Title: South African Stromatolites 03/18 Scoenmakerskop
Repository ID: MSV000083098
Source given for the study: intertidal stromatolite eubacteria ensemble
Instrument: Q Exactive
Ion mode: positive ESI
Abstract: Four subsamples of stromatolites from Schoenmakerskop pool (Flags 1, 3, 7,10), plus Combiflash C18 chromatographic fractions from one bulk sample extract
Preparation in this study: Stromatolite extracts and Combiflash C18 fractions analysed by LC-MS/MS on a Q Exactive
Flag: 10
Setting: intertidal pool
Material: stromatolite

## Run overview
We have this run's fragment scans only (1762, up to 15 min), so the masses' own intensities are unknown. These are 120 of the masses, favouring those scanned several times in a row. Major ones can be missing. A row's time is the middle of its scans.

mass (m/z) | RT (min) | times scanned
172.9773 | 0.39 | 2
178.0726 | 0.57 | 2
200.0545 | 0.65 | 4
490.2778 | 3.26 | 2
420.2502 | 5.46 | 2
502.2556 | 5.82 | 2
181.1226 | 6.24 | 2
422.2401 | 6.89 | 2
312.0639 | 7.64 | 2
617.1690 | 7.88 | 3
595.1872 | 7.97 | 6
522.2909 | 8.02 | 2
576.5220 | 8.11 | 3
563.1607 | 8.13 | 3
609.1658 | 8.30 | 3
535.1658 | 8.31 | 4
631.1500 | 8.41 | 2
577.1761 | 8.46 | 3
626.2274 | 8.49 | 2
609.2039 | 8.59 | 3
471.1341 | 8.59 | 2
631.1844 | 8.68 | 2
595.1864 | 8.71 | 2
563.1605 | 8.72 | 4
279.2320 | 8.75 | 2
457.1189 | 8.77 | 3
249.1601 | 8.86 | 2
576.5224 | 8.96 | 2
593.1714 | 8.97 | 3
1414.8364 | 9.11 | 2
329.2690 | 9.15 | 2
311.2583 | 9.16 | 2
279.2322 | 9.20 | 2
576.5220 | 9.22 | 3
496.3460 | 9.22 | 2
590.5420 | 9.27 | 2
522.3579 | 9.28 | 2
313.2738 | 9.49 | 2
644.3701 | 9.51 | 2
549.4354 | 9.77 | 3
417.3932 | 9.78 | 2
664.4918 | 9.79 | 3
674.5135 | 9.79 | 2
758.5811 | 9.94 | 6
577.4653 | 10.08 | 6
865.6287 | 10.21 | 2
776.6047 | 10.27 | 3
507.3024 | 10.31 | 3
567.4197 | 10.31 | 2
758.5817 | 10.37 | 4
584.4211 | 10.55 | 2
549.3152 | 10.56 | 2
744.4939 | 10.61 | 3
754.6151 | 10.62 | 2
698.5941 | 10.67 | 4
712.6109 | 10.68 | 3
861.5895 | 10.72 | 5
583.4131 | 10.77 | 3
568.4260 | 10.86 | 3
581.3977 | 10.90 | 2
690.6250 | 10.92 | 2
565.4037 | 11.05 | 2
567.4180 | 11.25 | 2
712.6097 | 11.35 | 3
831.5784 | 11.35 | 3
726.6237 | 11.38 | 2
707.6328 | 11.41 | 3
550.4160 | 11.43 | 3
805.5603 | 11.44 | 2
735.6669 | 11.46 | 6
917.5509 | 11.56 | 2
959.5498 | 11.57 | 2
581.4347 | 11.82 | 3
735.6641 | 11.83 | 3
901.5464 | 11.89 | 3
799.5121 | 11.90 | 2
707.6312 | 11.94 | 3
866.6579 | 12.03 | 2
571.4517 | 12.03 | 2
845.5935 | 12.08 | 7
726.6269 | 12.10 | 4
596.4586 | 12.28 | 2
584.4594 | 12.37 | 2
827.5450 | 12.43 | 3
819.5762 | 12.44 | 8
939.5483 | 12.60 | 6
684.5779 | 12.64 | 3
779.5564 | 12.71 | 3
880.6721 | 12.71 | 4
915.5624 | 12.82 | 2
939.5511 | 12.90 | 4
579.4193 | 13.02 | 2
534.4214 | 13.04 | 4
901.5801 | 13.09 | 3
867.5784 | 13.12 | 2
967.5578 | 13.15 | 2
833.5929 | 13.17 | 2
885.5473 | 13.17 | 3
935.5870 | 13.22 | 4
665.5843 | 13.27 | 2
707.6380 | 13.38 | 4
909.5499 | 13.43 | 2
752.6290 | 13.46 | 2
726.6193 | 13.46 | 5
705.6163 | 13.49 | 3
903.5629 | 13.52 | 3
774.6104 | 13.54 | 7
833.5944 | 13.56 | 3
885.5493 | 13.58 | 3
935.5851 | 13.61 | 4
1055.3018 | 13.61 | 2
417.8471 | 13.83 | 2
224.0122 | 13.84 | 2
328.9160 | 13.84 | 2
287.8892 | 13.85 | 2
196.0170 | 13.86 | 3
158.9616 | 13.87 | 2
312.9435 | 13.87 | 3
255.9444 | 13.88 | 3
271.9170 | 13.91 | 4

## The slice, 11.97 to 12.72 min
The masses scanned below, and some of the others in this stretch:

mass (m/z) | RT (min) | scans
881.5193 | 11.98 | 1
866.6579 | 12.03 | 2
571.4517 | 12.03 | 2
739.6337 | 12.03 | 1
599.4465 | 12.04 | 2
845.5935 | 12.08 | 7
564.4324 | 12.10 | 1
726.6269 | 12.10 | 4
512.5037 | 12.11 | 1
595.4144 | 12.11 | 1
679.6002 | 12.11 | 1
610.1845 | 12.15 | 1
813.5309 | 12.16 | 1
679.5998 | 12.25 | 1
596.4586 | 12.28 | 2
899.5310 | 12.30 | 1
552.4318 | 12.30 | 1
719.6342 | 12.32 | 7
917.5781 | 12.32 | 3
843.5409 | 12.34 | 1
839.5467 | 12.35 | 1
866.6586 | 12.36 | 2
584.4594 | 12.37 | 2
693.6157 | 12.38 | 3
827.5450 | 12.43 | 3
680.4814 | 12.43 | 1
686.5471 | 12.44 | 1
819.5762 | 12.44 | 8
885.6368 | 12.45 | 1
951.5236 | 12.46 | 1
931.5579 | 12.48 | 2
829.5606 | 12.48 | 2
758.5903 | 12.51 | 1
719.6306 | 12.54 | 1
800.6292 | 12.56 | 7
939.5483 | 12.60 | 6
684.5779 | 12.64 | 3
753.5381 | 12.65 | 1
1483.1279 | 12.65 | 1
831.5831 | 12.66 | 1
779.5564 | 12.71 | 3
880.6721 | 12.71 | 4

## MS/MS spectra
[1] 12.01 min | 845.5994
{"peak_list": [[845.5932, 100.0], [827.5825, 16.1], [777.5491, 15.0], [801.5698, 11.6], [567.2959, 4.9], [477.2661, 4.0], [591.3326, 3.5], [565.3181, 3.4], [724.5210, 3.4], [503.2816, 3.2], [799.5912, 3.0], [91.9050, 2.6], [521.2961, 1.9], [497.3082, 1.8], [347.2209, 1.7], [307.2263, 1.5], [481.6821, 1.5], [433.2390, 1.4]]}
Tentative composition C54H77N4O4+. Confidence 0.57.
Peaks:
- 845.5932: precursor
- 827.5825: C54H75N4O3+ (H2O lost)
- 801.5698: C52H73N4O3+ (C2H4O lost)
- 799.5912: C53H75N4O2+ (CH2O2 lost)
- 777.5491: C53H69N4O+
- 724.5210: C50H66N3O+
- 591.3326: C37H43N4O3+
- 567.2959: C34H39N4O4+
- 565.3181: C35H41N4O3+
- 503.2816: C33H35N4O+
- 497.3082: C37H39N+•
- 477.2661: C31H33N4O+
- 307.2263: C19H31O3+

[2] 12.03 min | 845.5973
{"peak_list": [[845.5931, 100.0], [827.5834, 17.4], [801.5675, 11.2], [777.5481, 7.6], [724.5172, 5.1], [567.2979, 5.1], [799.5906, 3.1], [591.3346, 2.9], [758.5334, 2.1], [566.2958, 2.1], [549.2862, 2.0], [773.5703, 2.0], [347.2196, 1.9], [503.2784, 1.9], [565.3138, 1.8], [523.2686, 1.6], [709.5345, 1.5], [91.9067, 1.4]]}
Mass differences fit CH2O2 to 799.5906.

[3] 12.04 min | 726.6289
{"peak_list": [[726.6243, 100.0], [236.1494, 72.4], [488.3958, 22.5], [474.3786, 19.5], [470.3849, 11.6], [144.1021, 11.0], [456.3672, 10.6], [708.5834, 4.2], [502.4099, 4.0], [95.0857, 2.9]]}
[M+H]+ of DGTS 33:0, C43H83NO7 (rule-based lipid annotation). Sum composition; the individual chains are not resolved.
Peaks:
- 726.6243: precursor
- 502.4099: C28H56NO6+
- 488.3958: C27H54NO6+
- 474.3786: C26H52NO6+
- 470.3849: C27H52NO5+
- 456.3672: C26H50NO5+
- 236.1494: C10H22NO5+
- 144.1021: C7H14NO2+
- 95.0857: C7H11+

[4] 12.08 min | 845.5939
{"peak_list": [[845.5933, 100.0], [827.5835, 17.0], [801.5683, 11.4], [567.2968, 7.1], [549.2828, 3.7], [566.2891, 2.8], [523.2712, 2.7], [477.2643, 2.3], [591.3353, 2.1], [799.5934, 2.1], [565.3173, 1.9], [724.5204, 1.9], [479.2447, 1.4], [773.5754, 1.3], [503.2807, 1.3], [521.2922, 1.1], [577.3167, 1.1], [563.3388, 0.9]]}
Tentative composition C54H77N4O4+. Confidence 0.57.
Peaks:
- 845.5933: precursor
- 827.5835: C54H75N4O3+ (H2O lost)
- 801.5683: C52H73N4O3+ (C2H4O lost)
- 773.5754: C51H73N4O2+ (C3H4O2 lost)
- 724.5204: C50H66N3O+
- 591.3353: C37H43N4O3+
- 577.3167: C36H41N4O3+
- 567.2968: C34H39N4O4+
- 566.2891: C34H38N4O4+•
- 565.3173: C35H41N4O3+
- 563.3388: C36H43N4O2+
- 523.2712: C32H35N4O3+
- 521.2922: C33H37N4O2+
- 503.2807: C33H35N4O+
- 479.2447: C30H31N4O2+
- 477.2643: C31H33N4O+

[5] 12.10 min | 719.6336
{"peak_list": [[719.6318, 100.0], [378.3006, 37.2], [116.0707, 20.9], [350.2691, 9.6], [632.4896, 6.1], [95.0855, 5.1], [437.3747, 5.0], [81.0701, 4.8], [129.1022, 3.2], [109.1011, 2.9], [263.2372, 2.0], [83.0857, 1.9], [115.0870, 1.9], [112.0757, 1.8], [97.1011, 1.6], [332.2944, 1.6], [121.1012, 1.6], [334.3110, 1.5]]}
Tentative composition C44H83N2O5+. Confidence 0.52.
Peaks:
- 719.6318: precursor
- 437.3747: C26H49N2O3+
- 378.3006: C23H40NO3+
- 350.2691: C21H36NO3+
- 334.3110: C22H40NO+
- 332.2944: C22H38NO+
- 263.2372: C18H31O+
- 129.1022: C6H13N2O+
- 121.1012: C9H13+
- 116.0707: C5H10NO2+
- 115.0870: C5H11N2O+
- 112.0757: C6H10NO+
- 109.1011: C8H13+
- 97.1011: C7H13+
- 95.0855: C7H11+
- 83.0857: C6H11+
- 81.0701: C6H9+

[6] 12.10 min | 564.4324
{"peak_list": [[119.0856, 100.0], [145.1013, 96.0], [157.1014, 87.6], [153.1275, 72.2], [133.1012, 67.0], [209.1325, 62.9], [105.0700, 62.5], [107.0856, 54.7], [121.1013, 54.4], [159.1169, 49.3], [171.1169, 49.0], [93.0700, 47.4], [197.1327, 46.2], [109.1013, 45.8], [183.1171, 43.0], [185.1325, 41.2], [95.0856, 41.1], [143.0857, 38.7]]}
Low-mass fragments fit 171.1169 C13H15+, 159.1169 C12H15+, 157.1014 C12H13+, 153.1275 C10H17O+, 145.1013 C11H13+, 143.0857 C11H11+, 133.1012 C10H13+, 121.1013 C9H13+, 119.0856 C9H11+, 109.1013 C8H13+, 107.0856 C8H11+, 105.0700 C8H9+, 95.0856 C7H11+, 93.0700 C7H9+.

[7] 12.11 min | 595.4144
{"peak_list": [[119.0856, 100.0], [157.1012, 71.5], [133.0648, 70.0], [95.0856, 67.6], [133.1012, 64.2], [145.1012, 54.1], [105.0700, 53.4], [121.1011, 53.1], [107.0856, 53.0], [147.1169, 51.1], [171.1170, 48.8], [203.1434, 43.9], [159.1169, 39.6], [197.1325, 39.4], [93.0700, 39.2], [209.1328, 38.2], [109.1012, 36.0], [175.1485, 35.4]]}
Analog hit: Astaxanthin | CC(C=CC=C(C)C=CC1C(C)C(=O)C(=O)CC1(C)C)=CC=CC=C(C)C=CC=C(C)C=CC1C(C)C(=O)C(=O)CC1(C)C | [M+H]+ | delta -1.9793 | +CH2 -O. Likely C41H54O3, observed as [M+H]+. Treat the relationship as a lead only.
Peaks:
- 209.1328: C16H17+
- 197.1325: C15H17+
- 171.1170: C13H15+
- 159.1169: C12H15+
- 157.1012: C12H13+
- 147.1169: C11H15+
- 145.1012: C11H13+
- 133.1012: C10H13+
- 133.0648: C9H9O+
- 121.1011: C9H13+
- 119.0856: C9H11+
- 109.1012: C8H13+
- 107.0856: C8H11+
- 105.0700: C8H9+
- 95.0856: C7H11+
- 93.0700: C7H9+

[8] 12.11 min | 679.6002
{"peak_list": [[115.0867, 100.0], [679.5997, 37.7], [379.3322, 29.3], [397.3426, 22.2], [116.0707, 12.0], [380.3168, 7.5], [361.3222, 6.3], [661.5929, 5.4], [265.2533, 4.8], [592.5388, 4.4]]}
C41H79N2O5+; most likely C41H78N2O5 as [M+H]+. No structure assigned. Confidence 0.98. Likely class: Carboxylic acids and derivatives.
Chance of each structure for C41H78N2O5 [M+H]+:
- CCCCCCCCC=CCCCCCCCC(=O)OC(CCCCCCCCCCCCCCC)CC(=O)NC(CCCN)C(=O)O (in silico): 10%
- CCCCCCCCC=CCCCCCCCC(=O)OC(CCCCCCCCC)CCCCCCCC(=O)NC(CCCN)C(=O)O: 10%
- something else: 80%
Peaks:
- 679.5997: precursor
- 397.3426: C23H45N2O3+
- 380.3168: C23H42NO3+
- 379.3322: C23H43N2O2+
- 361.3222: C23H41N2O+
- 265.2533: C18H33O+
- 116.0707: C5H10NO2+
- 115.0867: C5H11N2O+

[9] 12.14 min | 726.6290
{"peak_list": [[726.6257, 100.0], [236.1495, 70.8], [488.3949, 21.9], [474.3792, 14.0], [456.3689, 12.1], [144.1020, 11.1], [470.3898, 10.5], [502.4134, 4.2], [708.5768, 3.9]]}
DGTS or DGTA betaine lipid; DGTS 33:0; C43H83NO7; [M+H]+. Only the total of carbons and double bonds is known.
Peaks:
- 726.6257: precursor
- 488.3949: C27H54NO6+
- 474.3792: C26H52NO6+
- 456.3689: C26H50NO5+
- 236.1495: C10H22NO5+
- 144.1020: C7H14NO2+

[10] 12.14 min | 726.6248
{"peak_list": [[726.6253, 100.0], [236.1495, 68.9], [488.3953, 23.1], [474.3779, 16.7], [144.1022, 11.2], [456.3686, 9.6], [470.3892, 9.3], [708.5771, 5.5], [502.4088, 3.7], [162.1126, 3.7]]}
Level 3: DGTS 33:0 | C43H83NO7 | [M+H]+.
Peaks:
- 726.6253: precursor
- 502.4088: C28H56NO6+
- 488.3953: C27H54NO6+
- 474.3779: C26H52NO6+
- 456.3686: C26H50NO5+
- 236.1495: C10H22NO5+
- 162.1126: C7H16NO3+
- 144.1022: C7H14NO2+

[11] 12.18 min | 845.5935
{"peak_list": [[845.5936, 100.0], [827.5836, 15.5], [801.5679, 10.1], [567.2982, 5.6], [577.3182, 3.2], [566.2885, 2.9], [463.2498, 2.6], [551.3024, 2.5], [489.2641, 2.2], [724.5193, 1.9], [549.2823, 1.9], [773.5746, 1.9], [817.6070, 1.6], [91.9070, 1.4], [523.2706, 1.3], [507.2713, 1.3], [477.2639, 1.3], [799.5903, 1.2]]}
Tentative composition C54H77N4O4+. Confidence 0.57.
Peaks:
- 845.5936: precursor
- 827.5836: C54H75N4O3+ (H2O lost)
- 801.5679: C52H73N4O3+ (C2H4O lost)
- 799.5903: C53H75N4O2+ (CH2O2 lost)
- 773.5746: C51H73N4O2+ (C3H4O2 lost)
- 724.5193: C50H66N3O+
- 577.3182: C36H41N4O3+
- 567.2982: C34H39N4O4+
- 566.2885: C34H38N4O4+•
- 551.3024: C34H39N4O3+
- 523.2706: C32H35N4O3+
- 489.2641: C32H33N4O+
- 477.2639: C31H33N4O+
- 463.2498: C30H31N4O+

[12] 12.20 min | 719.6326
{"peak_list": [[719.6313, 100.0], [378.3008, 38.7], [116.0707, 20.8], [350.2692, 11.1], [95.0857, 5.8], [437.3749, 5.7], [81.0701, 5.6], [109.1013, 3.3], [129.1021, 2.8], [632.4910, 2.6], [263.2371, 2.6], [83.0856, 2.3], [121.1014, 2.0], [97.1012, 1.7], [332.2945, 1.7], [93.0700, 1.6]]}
Tentative composition C44H83N2O5+. Confidence 0.52.
Peaks:
- 719.6313: precursor
- 437.3749: C26H49N2O3+
- 378.3008: C23H40NO3+
- 350.2692: C21H36NO3+
- 332.2945: C22H38NO+
- 263.2371: C18H31O+
- 129.1021: C6H13N2O+
- 121.1014: C9H13+
- 116.0707: C5H10NO2+
- 109.1013: C8H13+
- 97.1012: C7H13+
- 95.0857: C7H11+
- 93.0700: C7H9+
- 83.0856: C6H11+
- 81.0701: C6H9+

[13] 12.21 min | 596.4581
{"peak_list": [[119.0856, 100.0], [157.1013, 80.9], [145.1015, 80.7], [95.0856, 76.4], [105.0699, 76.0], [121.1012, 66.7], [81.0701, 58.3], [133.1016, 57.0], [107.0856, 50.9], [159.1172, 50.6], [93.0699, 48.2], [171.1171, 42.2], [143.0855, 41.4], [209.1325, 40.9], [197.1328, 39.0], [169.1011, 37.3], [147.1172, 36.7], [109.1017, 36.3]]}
Low-mass fragments fit 171.1171 C13H15+, 169.1011 C13H13+, 159.1172 C12H15+, 157.1013 C12H13+, 147.1172 C11H15+, 145.1015 C11H13+, 143.0855 C11H11+, 133.1016 C10H13+, 121.1012 C9H13+, 119.0856 C9H11+, 109.1017 C8H13+, 107.0856 C8H11+, 105.0699 C8H9+, 95.0856 C7H11+, 93.0699 C7H9+, 81.0701 C6H9+. Tentative formulas, best first: C40H58N3O+, score 0.29.

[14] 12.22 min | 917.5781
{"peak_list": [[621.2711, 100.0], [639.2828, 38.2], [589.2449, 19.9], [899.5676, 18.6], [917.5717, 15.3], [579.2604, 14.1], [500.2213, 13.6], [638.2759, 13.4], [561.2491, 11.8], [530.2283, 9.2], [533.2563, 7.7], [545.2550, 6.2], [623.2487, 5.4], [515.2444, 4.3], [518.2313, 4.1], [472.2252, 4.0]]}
Tentative composition C56H77N4O7+. Confidence 0.53.
Peaks:
- 917.5717: precursor
- 899.5676: C56H75N4O6+ (H2O lost)
- 639.2828: C36H39N4O7+
- 638.2759: C36H38N4O7+•
- 623.2487: C35H35N4O7+
- 621.2711: C36H37N4O6+
- 589.2449: C35H33N4O5+
- 579.2604: C34H35N4O5+
- 561.2491: C34H33N4O4+
- 533.2563: C33H33N4O3+
- 530.2283: C30H32N3O6+
- 500.2213: C34H30NO3+

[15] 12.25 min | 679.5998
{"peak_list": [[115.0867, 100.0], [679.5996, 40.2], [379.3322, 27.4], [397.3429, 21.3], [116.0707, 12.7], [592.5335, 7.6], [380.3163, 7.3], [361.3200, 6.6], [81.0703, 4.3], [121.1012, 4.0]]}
C41H79N2O5+; most likely C41H78N2O5 as [M+H]+. No structure assigned. Confidence 0.97. Likely class: Carboxylic acids and derivatives.
Chance of each structure for C41H78N2O5 [M+H]+:
- CCCCCCCCC=CCCCCCCCC(=O)OC(CCCCCCCCCCCCCCC)CC(=O)NC(CCCN)C(=O)O (in silico): 10%
- CCCCCCCCC=CCCCCCCCC(=O)OC(CCCCCCCCC)CCCCCCCC(=O)NC(CCCN)C(=O)O: 10%
- something else: 80%
Peaks:
- 679.5996: precursor
- 397.3429: C23H45N2O3+
- 380.3163: C23H42NO3+
- 379.3322: C23H43N2O2+
- 361.3200: C23H41N2O+
- 121.1012: C9H13+
- 116.0707: C5H10NO2+
- 115.0867: C5H11N2O+
- 81.0703: C6H9+

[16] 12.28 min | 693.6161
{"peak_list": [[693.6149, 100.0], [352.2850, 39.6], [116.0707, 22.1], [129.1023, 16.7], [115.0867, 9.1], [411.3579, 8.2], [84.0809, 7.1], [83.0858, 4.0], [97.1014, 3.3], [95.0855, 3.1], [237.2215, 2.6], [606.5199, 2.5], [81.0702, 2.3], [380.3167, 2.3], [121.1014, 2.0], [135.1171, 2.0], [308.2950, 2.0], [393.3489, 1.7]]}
C42H81N2O5+; most likely C42H80N2O5 as [M+H]+. No structure assigned. Confidence 0.90. Likely class: Carboxylic acids and derivatives.
Chance of each structure for C42H80N2O5 [M+H]+:
- CCCCCCCCC=CCCCCCCCC(=O)OC(CCCCCCCCCC)CCCCCCCC(=O)NC(CCCN)C(=O)O: 14%
- CCCCCCCCC=CCCCCCCCC(=O)OC(CCCCCCCCCCCCCCCC)CC(=O)NC(CCCN)C(=O)O (in silico): 7%
- CCCCCCCCCCCCCCCC(CC(=O)NC(CCCN)C(=O)O)OC(=O)CCCCCCCCCC1CC1CCCCCC: 5%
- something else: 74%
Peaks:
- 693.6149: precursor
- 411.3579: C24H47N2O3+
- 393.3489: C24H45N2O2+
- 380.3167: C23H42NO3+
- 352.2850: C21H38NO3+
- 308.2950: C20H38NO+
- 237.2215: C16H29O+
- 135.1171: C10H15+
- 129.1023: C6H13N2O+
- 121.1014: C9H13+
- 116.0707: C5H10NO2+
- 115.0867: C5H11N2O+
- 97.1014: C7H13+
- 95.0855: C7H11+
- 84.0809: C5H10N+
- 83.0858: C6H11+
- 81.0702: C6H9+

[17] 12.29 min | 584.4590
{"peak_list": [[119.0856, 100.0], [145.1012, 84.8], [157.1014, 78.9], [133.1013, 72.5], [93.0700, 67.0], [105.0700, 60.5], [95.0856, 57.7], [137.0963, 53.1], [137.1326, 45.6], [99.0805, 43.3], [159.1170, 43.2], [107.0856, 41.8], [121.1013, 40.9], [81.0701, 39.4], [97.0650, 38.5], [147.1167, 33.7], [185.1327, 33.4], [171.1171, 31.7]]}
Low-mass fragments fit 171.1171 C13H15+, 159.1170 C12H15+, 157.1014 C12H13+, 147.1167 C11H15+, 145.1012 C11H13+, 137.1326 C10H17+, 137.0963 C9H13O+, 133.1013 C10H13+, 121.1013 C9H13+, 119.0856 C9H11+, 107.0856 C8H11+, 105.0700 C8H9+, 99.0805 C6H11O+, 97.0650 C6H9O+, 95.0856 C7H11+, 93.0700 C7H9+, 81.0701 C6H9+. Tentative formulas, best first: C37H63NO2P+, score 0.12.

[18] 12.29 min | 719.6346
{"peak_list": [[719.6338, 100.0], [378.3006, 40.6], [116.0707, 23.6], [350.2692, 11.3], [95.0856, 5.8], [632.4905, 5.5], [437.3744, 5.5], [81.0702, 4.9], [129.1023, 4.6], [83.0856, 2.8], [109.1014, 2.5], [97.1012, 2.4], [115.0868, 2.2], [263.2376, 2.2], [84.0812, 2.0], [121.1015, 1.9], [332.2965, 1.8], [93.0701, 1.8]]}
Tentative composition C44H83N2O5+. Confidence 0.52.
Peaks:
- 719.6338: precursor
- 437.3744: C26H49N2O3+
- 378.3006: C23H40NO3+
- 350.2692: C21H36NO3+
- 332.2965: C22H38NO+
- 263.2376: C18H31O+
- 129.1023: C6H13N2O+
- 121.1015: C9H13+
- 116.0707: C5H10NO2+
- 115.0868: C5H11N2O+
- 109.1014: C8H13+
- 97.1012: C7H13+
- 95.0856: C7H11+
- 93.0701: C7H9+
- 84.0812: C5H10N+
- 83.0856: C6H11+
- 81.0702: C6H9+

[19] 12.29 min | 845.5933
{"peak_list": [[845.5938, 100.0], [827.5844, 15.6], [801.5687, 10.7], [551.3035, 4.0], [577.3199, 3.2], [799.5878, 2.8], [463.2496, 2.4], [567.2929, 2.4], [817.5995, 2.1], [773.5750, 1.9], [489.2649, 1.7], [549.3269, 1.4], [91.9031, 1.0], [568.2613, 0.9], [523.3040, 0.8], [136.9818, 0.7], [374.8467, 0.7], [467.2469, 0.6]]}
Mass differences fit H2O to 827.5844, CO to 817.5995, CH2O2 to 799.5878.

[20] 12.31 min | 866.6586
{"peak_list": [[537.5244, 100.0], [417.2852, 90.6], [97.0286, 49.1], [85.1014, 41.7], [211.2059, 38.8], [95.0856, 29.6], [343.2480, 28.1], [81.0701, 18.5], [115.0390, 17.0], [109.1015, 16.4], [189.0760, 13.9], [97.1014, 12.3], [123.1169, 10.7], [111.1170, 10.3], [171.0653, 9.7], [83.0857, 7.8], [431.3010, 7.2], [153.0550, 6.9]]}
C46H92NO13+; most likely C46H88O13 as [M+NH4]+. No structure assigned. Confidence 0.79. Likely class: Glycerolipids.
Peaks:
- 537.5244: C35H69O3+
- 431.3010: C23H43O7+
- 417.2852: C22H41O7+
- 343.2480: C19H35O5+
- 211.2059: C14H27O+
- 189.0760: C8H13O5+
- 171.0653: C8H11O4+
- 153.0550: C8H9O3+
- 123.1169: C9H15+
- 115.0390: C5H7O3+
- 111.1170: C8H15+
- 109.1015: C8H13+
- 97.1014: C7H13+
- 97.0286: C5H5O2+
- 95.0856: C7H11+
- 85.1014: C6H13+
- 83.0857: C6H11+
- 81.0701: C6H9+

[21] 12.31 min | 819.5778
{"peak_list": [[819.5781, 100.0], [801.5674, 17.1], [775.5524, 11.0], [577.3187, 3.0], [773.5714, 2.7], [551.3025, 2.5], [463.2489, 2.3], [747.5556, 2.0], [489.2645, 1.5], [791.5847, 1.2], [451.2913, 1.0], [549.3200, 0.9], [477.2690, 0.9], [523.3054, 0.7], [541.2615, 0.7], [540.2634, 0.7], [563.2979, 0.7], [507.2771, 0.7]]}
Mass differences fit H2O to 801.5674, CH2O2 to 773.5714.

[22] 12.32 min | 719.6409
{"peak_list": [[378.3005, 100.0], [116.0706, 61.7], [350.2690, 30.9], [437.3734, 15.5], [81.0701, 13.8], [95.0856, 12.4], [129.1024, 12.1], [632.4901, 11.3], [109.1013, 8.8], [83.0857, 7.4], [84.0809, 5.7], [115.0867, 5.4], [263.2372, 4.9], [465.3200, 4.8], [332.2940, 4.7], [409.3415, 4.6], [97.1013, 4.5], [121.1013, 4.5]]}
Low-mass fragments fit 129.1024 C6H13N2O+, 116.0706 C5H10NO2+, 115.0867 C5H11N2O+, 109.1013 C8H13+, 95.0856 C7H11+, 84.0809 C5H10N+, 83.0857 C6H11+, 81.0701 C6H9+.

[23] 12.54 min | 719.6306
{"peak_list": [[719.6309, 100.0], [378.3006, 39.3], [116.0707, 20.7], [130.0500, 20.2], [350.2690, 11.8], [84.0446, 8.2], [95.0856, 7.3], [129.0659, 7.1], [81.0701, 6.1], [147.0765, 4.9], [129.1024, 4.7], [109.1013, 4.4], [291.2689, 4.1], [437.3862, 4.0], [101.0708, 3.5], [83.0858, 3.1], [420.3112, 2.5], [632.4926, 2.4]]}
Low-mass fragments fit 147.0765 C5H11N2O3+, 130.0500 C5H8NO3+, 129.1024 C6H13N2O+, 129.0659 C5H9N2O2+, 116.0707 C5H10NO2+, 109.1013 C8H13+, 101.0708 C4H9N2O+, 95.0856 C7H11+, 84.0446 C4H6NO+, 83.0858 C6H11+, 81.0701 C6H9+. Possible markers: 84.0446 (glutamate or glutamine fragment).

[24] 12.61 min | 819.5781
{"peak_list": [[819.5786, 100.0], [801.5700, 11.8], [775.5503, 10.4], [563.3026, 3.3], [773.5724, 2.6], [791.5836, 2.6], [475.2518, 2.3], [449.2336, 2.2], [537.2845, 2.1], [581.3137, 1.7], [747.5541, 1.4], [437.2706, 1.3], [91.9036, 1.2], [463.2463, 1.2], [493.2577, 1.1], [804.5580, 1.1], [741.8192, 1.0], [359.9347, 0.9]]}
Mass differences fit H2O to 801.5700, CO to 791.5836, CH2O2 to 773.5724.

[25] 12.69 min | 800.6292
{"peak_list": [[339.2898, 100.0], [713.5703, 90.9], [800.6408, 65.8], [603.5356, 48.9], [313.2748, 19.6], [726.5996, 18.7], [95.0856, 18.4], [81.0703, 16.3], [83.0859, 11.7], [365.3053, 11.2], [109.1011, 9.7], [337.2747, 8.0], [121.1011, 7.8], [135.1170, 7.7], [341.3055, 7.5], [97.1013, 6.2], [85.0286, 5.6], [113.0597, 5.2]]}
Lipid: MGDG 18:1_18:1 (C45H82O10, [M+NH4]+).
Peaks:
- 603.5356: C39H71O4+
- 365.3053: C23H41O3+
- 341.3055: C21H41O3+
- 339.2898: C21H39O3+
- 337.2747: C21H37O3+
- 313.2748: C19H37O3+
- 135.1170: C10H15+
- 121.1011: C9H13+
- 113.0597: C6H9O2+
- 109.1011: C8H13+
- 97.1013: C7H13+
- 95.0856: C7H11+
- 85.0286: C4H5O2+
- 83.0859: C6H11+
- 81.0703: C6H9+

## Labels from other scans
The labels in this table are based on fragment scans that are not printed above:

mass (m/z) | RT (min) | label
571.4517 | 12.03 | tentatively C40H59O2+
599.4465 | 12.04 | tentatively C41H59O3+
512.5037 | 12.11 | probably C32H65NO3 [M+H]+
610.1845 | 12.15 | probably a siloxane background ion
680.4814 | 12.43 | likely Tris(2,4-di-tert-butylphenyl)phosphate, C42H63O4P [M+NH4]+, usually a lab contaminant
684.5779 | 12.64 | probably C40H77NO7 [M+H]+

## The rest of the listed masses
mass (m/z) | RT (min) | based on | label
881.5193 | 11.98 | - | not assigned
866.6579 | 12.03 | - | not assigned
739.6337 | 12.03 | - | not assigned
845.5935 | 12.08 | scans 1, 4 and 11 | tentatively C54H77N4O4+
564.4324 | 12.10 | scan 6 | not assigned
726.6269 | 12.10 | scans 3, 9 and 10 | DGTS 33:0, C43H83NO7 [M+H]+
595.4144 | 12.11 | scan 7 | probably C41H54O3 [M+H]+
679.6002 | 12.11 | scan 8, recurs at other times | probably C41H78N2O5 [M+H]+ (perhaps background, or a peak's tail)
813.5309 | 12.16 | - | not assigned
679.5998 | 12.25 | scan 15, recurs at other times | probably C41H78N2O5 [M+H]+ (perhaps background, or a peak's tail)
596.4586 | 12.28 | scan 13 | not assigned
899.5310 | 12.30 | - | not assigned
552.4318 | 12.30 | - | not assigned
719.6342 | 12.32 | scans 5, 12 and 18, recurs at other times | tentatively C44H83N2O5+ (perhaps background, or a peak's tail)
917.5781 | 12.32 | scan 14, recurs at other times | tentatively C56H77N4O7+ (perhaps background, or a peak's tail)
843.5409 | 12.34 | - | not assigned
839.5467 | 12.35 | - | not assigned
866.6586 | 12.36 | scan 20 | probably C46H88O13 [M+NH4]+
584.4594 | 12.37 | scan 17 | not assigned
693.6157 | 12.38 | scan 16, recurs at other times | probably C42H80N2O5 [M+H]+ (perhaps background, or a peak's tail)
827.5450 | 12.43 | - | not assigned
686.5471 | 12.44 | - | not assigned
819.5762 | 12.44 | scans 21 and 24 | not assigned
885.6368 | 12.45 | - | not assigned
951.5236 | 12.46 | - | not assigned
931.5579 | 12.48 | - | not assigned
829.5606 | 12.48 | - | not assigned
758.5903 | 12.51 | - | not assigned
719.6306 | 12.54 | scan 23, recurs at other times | not assigned (perhaps background, or a peak's tail)
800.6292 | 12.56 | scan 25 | MGDG 18:1_18:1, C45H82O10 [M+NH4]+
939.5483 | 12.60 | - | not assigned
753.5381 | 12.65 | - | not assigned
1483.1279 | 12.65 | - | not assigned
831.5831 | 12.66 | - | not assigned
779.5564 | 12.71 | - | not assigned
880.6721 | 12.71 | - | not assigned